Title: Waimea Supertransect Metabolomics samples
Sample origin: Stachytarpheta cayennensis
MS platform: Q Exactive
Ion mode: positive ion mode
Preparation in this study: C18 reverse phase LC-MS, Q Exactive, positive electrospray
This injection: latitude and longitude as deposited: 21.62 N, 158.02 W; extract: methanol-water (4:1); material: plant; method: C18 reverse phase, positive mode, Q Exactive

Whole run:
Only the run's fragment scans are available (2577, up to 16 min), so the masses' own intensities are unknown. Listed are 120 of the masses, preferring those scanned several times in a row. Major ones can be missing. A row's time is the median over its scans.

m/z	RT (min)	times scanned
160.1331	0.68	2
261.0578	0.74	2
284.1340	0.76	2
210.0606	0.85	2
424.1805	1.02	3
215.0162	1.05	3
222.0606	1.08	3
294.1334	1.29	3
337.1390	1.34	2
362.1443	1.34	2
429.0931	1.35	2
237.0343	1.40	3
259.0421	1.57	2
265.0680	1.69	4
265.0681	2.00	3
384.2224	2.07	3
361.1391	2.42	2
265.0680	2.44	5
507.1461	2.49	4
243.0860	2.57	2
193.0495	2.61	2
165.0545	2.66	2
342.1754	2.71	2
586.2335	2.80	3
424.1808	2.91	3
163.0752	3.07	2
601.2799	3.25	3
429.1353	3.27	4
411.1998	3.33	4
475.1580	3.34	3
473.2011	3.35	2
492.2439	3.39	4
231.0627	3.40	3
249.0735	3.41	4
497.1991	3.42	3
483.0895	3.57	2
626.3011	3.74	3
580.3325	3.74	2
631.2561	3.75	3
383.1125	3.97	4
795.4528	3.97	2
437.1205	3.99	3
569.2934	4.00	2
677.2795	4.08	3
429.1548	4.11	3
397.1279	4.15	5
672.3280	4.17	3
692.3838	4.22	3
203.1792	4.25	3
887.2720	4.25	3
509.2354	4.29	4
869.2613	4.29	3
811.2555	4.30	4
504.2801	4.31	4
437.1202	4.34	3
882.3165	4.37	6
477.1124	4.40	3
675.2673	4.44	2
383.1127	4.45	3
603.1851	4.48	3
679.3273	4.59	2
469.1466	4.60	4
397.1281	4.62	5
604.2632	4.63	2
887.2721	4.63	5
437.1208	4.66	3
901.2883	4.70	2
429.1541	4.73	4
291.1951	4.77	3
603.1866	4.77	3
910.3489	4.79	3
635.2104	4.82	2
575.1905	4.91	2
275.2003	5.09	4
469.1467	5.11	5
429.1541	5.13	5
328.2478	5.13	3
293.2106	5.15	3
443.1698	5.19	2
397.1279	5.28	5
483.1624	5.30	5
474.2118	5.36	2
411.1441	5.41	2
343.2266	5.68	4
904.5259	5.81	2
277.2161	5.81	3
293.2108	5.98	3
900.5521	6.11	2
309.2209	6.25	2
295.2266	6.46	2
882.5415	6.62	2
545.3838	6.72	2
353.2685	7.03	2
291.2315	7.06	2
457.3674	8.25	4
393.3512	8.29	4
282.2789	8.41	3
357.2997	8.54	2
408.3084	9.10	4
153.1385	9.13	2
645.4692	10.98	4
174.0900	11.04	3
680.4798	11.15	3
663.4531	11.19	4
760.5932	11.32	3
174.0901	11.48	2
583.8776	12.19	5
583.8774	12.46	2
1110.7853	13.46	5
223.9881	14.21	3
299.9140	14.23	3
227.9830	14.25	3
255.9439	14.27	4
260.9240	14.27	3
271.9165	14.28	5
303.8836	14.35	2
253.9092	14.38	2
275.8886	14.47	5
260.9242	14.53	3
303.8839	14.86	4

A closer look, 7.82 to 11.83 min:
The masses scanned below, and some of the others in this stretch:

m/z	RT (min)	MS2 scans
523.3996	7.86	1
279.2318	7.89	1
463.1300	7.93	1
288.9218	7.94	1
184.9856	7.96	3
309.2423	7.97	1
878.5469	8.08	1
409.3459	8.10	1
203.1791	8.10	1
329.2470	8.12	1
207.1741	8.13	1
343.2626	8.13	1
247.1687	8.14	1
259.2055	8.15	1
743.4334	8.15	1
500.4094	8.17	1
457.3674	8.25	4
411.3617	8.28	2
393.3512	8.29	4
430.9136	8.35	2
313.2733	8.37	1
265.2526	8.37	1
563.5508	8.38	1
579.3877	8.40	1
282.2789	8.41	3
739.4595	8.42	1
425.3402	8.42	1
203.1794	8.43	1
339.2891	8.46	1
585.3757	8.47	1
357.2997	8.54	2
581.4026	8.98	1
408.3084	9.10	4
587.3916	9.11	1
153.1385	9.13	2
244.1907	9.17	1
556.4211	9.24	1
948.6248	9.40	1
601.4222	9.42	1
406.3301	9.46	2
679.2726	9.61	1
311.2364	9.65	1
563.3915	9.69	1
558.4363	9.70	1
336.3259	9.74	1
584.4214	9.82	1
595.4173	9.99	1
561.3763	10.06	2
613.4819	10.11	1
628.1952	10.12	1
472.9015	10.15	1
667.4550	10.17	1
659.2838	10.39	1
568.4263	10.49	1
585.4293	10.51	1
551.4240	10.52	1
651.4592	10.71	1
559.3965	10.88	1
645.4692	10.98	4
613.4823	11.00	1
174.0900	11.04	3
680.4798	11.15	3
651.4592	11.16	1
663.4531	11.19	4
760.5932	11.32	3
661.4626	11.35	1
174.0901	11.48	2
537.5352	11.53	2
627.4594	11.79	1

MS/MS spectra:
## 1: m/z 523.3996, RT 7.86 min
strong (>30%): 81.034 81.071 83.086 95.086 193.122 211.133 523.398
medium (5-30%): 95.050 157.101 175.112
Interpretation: The ion is C31H55O6+. (p = 0.93).
Peak assignments:
81.034 C5H5O+
81.071 C6H9+
83.086 C6H11+
95.050 C6H7O+
95.086 C7H11+
157.101 C12H13+
175.112 C12H15O+
193.122 C12H17O2+
211.133 C12H19O3+
523.398 C31H55O6+ (precursor)

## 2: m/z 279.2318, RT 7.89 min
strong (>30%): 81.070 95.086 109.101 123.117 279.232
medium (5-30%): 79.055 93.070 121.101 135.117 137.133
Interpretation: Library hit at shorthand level: FA 18:3 | C18H30O2 | [M+H]+. The chain is known only by its carbons and double bonds.
Peak assignments:
79.055 C6H7+
81.070 C6H9+
93.070 C7H9+
95.086 C7H11+
109.101 C8H13+
121.101 C9H13+
123.117 C9H15+
135.117 C10H15+
137.133 C10H17+
279.232 C18H31O2+ (precursor)

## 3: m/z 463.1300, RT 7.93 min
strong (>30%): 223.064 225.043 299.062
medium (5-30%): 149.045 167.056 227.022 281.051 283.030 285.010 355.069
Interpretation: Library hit: CC1CN(c2ccc(OC(F)(F)F)cc2)CC(C)N1S(=O)(=O)c1cccc2c1CC(C(=O)O)C2; C23H25F3N2O5S; [M+H-2H2O]+. No standard was run, so an isomer is possible.
Peak assignments:
227.022 C10H7F2NOS+•
281.051 C16H11NO2S+•
283.030 C15H9NO3S+•
299.062 C16H13NO3S+•
355.069 C19H10F3N2O2+

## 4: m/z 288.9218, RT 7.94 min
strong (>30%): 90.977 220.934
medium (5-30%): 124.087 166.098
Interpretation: Likely inorganic or metal-containing ion. (p = 0.80)

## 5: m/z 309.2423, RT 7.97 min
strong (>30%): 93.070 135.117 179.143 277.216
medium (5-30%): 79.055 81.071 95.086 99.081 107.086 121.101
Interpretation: A weak lead: FA 18:3;O methyl ester, C19H32O3, [M+H]+. (p = 0.63).
Peak assignments:
79.055 C6H7+
81.071 C6H9+
93.070 C7H9+
95.086 C7H11+
99.081 C6H11O+
107.086 C8H11+
121.101 C9H13+
135.117 C10H15+
179.143 C12H19O+
277.216 C18H29O2+ (CH4O lost)

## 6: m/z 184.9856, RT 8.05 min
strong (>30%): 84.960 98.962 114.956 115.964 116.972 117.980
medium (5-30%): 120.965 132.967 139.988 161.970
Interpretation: Likely inorganic or metal-containing ion. (p = 0.80)

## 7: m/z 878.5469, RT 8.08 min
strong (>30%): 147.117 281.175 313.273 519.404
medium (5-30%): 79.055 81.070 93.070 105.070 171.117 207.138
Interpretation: Likely formula C44H76O16 ([M+NH4]+, ion C44H80NO16+). (p = 0.76).
Peak assignments:
79.055 C6H7+
81.070 C6H9+
93.070 C7H9+
105.070 C8H9+
147.117 C11H15+
171.117 C13H15+
207.138 C13H19O2+
281.175 C16H25O4+
313.273 C19H37O3+
519.404 C32H55O5+

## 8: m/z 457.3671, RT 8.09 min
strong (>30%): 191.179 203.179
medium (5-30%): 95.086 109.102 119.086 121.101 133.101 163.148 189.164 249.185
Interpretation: Tentatively Oleanolic acid, CC1(C)CCC2(C(=O)O)CCC3(C)C(=CCC4C5(C)CCC(O)C(C)(C)C5CCC43C)C2C1 or a related isomer (C30H48O3, [M+H]+). (p = 0.68). Class: Prenol lipids.
Peak assignments:
95.086 C7H11+
109.102 C8H13+
119.086 C9H11+
121.101 C9H13+
133.101 C10H13+
163.148 C12H19+
189.164 C14H21+
191.179 C14H23+
203.179 C15H23+
249.185 C16H25O2+
Structure candidates for C30H48O3 [M+H]+, most likely first:
Oleanolic acid, CC1(C)CCC2(C(=O)O)CCC3(C)C(=CCC4C5(C)CCC(O)C(C)(C)C5CCC43C)C2C1 (0.19)
Ursolic acid, CC1CCC2(C(=O)O)CCC3(C)C(=CCC4C5(C)CCC(O)C(C)(C)C5CCC43C)C2C1C (0.12)
Katonic acid, CC1(C(=O)O)CCC2(C)CCC3(C)C(=CCC4C5(C)CCC(O)C(C)(C)C5CCC43C)C2C1 (0.07)
Ursolic acid (Malol), CC1CC(C(=O)O)C2CCC3(C)C(=CCC4C5(C)CCC(O)C(C)(C)C5CCC43C)C2C1C (0.05)
Oleanolic Acid (Caryophyllin), CC1(C)CC(C(=O)O)C2CCC3(C)C(=CCC4C5(C)CCC(O)C(C)(C)C5CCC43C)C2C1 (0.05)
other (0.52)

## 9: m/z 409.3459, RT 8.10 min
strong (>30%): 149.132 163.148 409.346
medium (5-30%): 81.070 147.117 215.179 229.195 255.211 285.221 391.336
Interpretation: The ion is C29H45O+. (p = 0.90).
Peak assignments:
81.070 C6H9+
147.117 C11H15+
149.132 C11H17+
163.148 C12H19+
215.179 C16H23+
229.195 C17H25+
255.211 C19H27+
285.221 C20H29O+
391.336 C29H43+ (H2O lost)
409.346 C29H45O+ (precursor)

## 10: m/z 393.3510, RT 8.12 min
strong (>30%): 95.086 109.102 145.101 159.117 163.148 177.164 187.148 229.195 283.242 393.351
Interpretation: The ion is C29H45+. (p = 1.00).
Peak assignments:
95.086 C7H11+
109.102 C8H13+
145.101 C11H13+
159.117 C12H15+
163.148 C12H19+
177.164 C13H21+
187.148 C14H19+
229.195 C17H25+
283.242 C21H31+
393.351 C29H45+ (precursor)

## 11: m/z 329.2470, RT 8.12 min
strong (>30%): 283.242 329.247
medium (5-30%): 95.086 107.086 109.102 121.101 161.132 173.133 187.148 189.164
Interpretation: The ion is C22H33O2+. (p = 0.99).
Peak assignments:
95.086 C7H11+
107.086 C8H11+
109.102 C8H13+
121.101 C9H13+
161.132 C12H17+
173.133 C13H17+
187.148 C14H19+
189.164 C14H21+
283.242 C21H31+ (CH2O2 lost)
329.247 C22H33O2+ (precursor)

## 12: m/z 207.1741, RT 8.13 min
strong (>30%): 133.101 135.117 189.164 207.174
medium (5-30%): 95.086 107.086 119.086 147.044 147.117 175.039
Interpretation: The ion is C14H23O+. (p = 1.00).
Peak assignments:
95.086 C7H11+
107.086 C8H11+
119.086 C9H11+ (C5H12O lost)
133.101 C10H13+ (C4H10O lost)
135.117 C10H15+ (C4H8O lost)
147.117 C11H15+ (C3H8O lost)
189.164 C14H21+ (H2O lost)
207.174 C14H23O+ (precursor)

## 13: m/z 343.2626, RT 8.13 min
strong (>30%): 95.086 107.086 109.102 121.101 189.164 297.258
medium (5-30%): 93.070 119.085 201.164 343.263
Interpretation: The ion is C23H35O2+. (p = 0.99). Class: Prenol lipids.
Peak assignments:
93.070 C7H9+
95.086 C7H11+
107.086 C8H11+
109.102 C8H13+
119.085 C9H11+
121.101 C9H13+
189.164 C14H21+
201.164 C15H21+
297.258 C22H33+ (CH2O2 lost)
343.263 C23H35O2+ (precursor)

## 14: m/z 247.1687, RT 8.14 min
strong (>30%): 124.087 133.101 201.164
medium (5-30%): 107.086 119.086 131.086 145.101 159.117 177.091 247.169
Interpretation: Ion formula probably C16H23O2+. This scan alone may not settle the call. (p = 0.70).
Peak assignments:
107.086 C8H11+
119.086 C9H11+
131.086 C10H11+
133.101 C10H13+
145.101 C11H13+
159.117 C12H15+ (C4H8O2 lost)
177.091 C11H13O2+ (C5H10 lost)
201.164 C15H21+ (CH2O2 lost)
247.169 C16H23O2+ (precursor)

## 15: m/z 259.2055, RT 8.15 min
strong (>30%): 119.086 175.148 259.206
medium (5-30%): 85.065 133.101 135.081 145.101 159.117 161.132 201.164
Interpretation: The ion is C18H27O+. (p = 1.00). Class: Prenol lipids.
Peak assignments:
85.065 C5H9O+
119.086 C9H11+
133.101 C10H13+
135.081 C9H11O+
145.101 C11H13+
159.117 C12H15+
161.132 C12H17+ (C6H10O lost)
175.148 C13H19+ (C5H8O lost)
201.164 C15H21+ (C3H6O lost)
259.206 C18H27O+ (precursor)

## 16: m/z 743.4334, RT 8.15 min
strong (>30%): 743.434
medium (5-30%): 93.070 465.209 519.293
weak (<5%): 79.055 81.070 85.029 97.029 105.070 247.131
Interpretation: Likely formula C40H64O11 ([M+Na]+, ion C40H64NaO11+). (p = 0.77).
Peak assignments:
79.055 C6H7+
81.070 C6H9+
85.029 C4H5O2+
93.070 C7H9+
97.029 C5H5O2+
105.070 C8H9+
247.131 C13H20NaO3+
465.209 C22H34NaO9+
519.293 C27H44NaO8+
743.434 C40H64NaO11+ (precursor)

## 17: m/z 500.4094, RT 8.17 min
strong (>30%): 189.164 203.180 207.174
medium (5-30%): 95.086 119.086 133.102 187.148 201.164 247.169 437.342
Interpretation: The ion is C32H54NO3+. (p = 0.99).
Peak assignments:
95.086 C7H11+
119.086 C9H11+
133.102 C10H13+
187.148 C14H19+
189.164 C14H21+
201.164 C15H21+
203.180 C15H23+
207.174 C14H23O+
247.169 C16H23O2+
437.342 C30H45O2+

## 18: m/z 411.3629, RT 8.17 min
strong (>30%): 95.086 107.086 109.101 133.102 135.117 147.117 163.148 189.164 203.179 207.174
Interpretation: Likely formula C29H46O ([M+H]+, ion C29H47O+). (p = 0.82).
Peak assignments:
95.086 C7H11+
107.086 C8H11+
109.101 C8H13+
133.102 C10H13+
135.117 C10H15+
147.117 C11H15+
163.148 C12H19+
189.164 C14H21+
203.179 C15H23+
207.174 C14H23O+
Structure candidates for C29H46O [M+H]+, most likely first:
CC1(C)CCC2CCC3(C)C(=CCC4C5(C)CCC(=O)C(C)(C)C5CCC43C)C2C1 (0.29)
CC1CCC2(C)CCC3(C)C(=CCC4C5(C)CCC(=O)C(C)C5CCC43C)C2C1C (0.03)
other (0.68)

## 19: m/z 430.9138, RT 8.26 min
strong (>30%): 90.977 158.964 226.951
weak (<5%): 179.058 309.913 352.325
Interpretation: Likely salt cluster ion. (p = 0.84)

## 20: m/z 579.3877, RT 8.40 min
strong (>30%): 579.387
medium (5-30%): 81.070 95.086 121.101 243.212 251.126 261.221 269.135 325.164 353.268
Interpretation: Small ions: 121.101 C9H13+, 95.086 C7H11+, 81.070 C6H9+. Candidate ion formulas, none certain: C27H56N4O7P+ 0.27; C32H52N4NaO4+ 0.10. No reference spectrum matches.

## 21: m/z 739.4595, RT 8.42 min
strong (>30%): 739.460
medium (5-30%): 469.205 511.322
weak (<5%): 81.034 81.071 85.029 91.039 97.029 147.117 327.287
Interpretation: Small ions: 147.117 C11H15+, 91.039 C3H7O3+, 81.034 C5H5O+. No confident formula. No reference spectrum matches.

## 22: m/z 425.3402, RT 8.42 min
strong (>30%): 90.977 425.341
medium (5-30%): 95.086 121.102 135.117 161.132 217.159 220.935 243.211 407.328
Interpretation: Ion formula probably C29H45O2+. This scan alone may not settle the call. (p = 0.89).
Peak assignments:
95.086 C7H11+
121.102 C9H13+
135.117 C10H15+
161.132 C12H17+
217.159 C15H21O+
243.211 C18H27+
425.341 C29H45O2+ (precursor)

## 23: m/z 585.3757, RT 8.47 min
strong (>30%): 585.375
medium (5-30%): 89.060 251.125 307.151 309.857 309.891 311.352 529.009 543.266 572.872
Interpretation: Likely formula C33H54O7 ([M+Na]+, ion C33H54NaO7+). Another ion of the same compound would help confirm this. (p = 0.88).
Peak assignments:
251.125 C12H20NaO4+
307.151 C15H24NaO5+
585.375 C33H54NaO7+ (precursor)

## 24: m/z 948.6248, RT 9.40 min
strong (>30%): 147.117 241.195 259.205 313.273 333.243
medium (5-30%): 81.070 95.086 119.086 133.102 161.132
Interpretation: Small ions: 161.132 C12H17+, 147.117 C11H15+, 133.102 C10H13+, 119.086 C9H11+, 95.086 C7H11+, 81.070 C6H9+. No confident formula. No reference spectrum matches.

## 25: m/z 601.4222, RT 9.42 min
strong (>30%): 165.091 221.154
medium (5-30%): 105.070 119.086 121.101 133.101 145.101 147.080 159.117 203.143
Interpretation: The ion is C40H57O4+. (p = 1.00). Class: Prenol lipids.
Peak assignments:
105.070 C8H9+
119.086 C9H11+
121.101 C9H13+
133.101 C10H13+
145.101 C11H13+
147.080 C10H11O+
159.117 C12H15+
165.091 C10H13O2+
203.143 C14H19O+
221.154 C14H21O2+

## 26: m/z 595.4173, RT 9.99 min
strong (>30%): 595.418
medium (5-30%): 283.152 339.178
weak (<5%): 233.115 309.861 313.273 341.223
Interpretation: Likely formula C32H60O8 ([M+Na]+, ion C32H60NaO8+). (p = 0.97).
Peak assignments:
233.115 C12H18NaO3+
283.152 C13H24NaO5+
339.178 C16H28NaO6+
595.418 C32H60NaO8+ (precursor)

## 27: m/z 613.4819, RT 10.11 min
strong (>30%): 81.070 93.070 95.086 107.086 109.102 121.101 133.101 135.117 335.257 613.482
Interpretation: Likely formula C39H64O5 ([M+H]+, ion C39H65O5+). (p = 0.94).
Peak assignments:
81.070 C6H9+
93.070 C7H9+
95.086 C7H11+
107.086 C8H11+
109.102 C8H13+
121.101 C9H13+
133.101 C10H13+
135.117 C10H15+
613.482 C39H65O5+ (precursor)

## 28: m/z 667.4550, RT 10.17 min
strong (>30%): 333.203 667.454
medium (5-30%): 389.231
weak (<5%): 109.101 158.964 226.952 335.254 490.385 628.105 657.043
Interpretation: Small ions: 109.101 C8H13+. No confident formula. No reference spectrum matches.

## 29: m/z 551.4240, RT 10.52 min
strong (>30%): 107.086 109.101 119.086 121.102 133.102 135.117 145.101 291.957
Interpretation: Ion formula probably C40H55O+. (p = 0.78). Class: Prenol lipids.
Peak assignments:
107.086 C8H11+
109.101 C8H13+
119.086 C9H11+
121.102 C9H13+
133.102 C10H13+
135.117 C10H15+
145.101 C11H13+

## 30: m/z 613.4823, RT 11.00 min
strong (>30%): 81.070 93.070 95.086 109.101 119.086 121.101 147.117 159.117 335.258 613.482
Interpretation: Likely formula C39H64O5 ([M+H]+, ion C39H65O5+). (p = 0.94). Class: Glycerolipids.
Peak assignments:
81.070 C6H9+
93.070 C7H9+
95.086 C7H11+
109.101 C8H13+
119.086 C9H11+
121.101 C9H13+
147.117 C11H15+
159.117 C12H15+
335.258 C21H35O3+
613.482 C39H65O5+ (precursor)

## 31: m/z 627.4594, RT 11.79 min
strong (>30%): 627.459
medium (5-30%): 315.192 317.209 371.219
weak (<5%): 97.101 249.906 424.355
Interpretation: The ion is C37H64NaO6+.

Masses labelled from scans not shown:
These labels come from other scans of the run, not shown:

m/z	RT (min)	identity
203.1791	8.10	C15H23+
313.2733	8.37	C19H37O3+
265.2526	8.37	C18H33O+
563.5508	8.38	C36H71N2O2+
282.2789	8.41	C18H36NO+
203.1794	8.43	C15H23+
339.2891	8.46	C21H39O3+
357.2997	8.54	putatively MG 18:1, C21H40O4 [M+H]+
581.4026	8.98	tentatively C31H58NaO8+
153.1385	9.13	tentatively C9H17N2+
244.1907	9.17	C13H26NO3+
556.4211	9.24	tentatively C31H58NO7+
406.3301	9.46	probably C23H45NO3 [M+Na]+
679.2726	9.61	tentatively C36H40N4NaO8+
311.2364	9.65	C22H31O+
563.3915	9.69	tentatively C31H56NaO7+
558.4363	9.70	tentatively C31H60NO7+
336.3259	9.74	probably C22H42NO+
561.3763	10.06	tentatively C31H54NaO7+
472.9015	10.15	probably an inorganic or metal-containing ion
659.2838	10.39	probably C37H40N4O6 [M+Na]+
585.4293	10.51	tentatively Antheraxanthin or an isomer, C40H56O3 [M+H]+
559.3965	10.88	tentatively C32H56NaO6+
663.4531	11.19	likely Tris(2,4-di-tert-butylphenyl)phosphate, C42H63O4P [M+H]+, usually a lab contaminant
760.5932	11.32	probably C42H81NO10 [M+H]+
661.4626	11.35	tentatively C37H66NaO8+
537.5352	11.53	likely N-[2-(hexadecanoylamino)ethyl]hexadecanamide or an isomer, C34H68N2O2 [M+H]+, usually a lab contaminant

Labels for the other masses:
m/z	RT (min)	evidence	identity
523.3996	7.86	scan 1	C31H55O6+
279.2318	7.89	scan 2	putatively FA 18:3, C18H30O2 [M+H]+
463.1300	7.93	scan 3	putatively CC1CN(c2ccc(OC(F)(F)F)cc2)CC(C)N1S(=O)(=O)c1cccc2c1CC(C(=O)O)C2, C23H25F3N2O5S [M+H-2H2O]+
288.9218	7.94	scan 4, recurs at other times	probably an inorganic or metal-containing ion (perhaps background, or a peak's tail)
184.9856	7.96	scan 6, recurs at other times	probably an inorganic or metal-containing ion (perhaps background, or a peak's tail)
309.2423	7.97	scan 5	tentatively FA 18:3;O methyl ester, C19H32O3 [M+H]+
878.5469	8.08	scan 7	probably C44H76O16 [M+NH4]+
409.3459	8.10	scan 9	C29H45O+
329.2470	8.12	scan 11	C22H33O2+
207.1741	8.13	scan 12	C14H23O+
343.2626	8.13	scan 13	C23H35O2+
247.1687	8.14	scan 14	tentatively C16H23O2+
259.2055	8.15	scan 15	C18H27O+
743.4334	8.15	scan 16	probably C40H64O11 [M+Na]+
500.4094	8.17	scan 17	C32H54NO3+
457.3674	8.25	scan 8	tentatively Oleanolic acid or an isomer, C30H48O3 [M+H]+
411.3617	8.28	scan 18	probably C29H46O [M+H]+
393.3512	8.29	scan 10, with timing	probably [M+H-H2O]+ of the molecule that gives 411.3617 (C29H46O)
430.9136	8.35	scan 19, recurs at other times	probably a salt cluster ion (perhaps background, or a peak's tail)
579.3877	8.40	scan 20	unknown
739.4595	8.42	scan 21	unknown
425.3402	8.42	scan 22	tentatively C29H45O2+
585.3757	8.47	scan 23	probably C33H54O7 [M+Na]+
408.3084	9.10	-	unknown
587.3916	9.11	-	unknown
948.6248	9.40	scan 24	unknown
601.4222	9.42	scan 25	C40H57O4+
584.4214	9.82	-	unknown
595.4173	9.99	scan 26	probably C32H60O8 [M+Na]+
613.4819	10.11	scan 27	probably C39H64O5 [M+H]+
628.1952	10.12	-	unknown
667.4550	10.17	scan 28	unknown
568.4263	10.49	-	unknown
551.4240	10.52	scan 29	tentatively C40H55O+
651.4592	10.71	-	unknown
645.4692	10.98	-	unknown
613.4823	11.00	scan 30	probably C39H64O5 [M+H]+
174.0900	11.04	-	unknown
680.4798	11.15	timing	probably [M+NH4]+ of the molecule that gives 663.4531 (likely Tris(2,4-di-tert-butylphenyl)phosphate), usually a lab contaminant
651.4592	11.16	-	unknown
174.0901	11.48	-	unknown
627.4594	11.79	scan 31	probably C37H64NaO6+

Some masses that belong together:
- At 8.28 min, 2 masses probably come from one molecule, C29H46O: 411.3617 [M+H]+ and 393.3512 [M+H-H2O]+.
- At 11.19 min, 2 masses probably come from one molecule, likely Tris(2,4-di-tert-butylphenyl)phosphate (C42H63O4P), usually a lab contaminant: 663.4531 [M+H]+ and 680.4798 [M+NH4]+.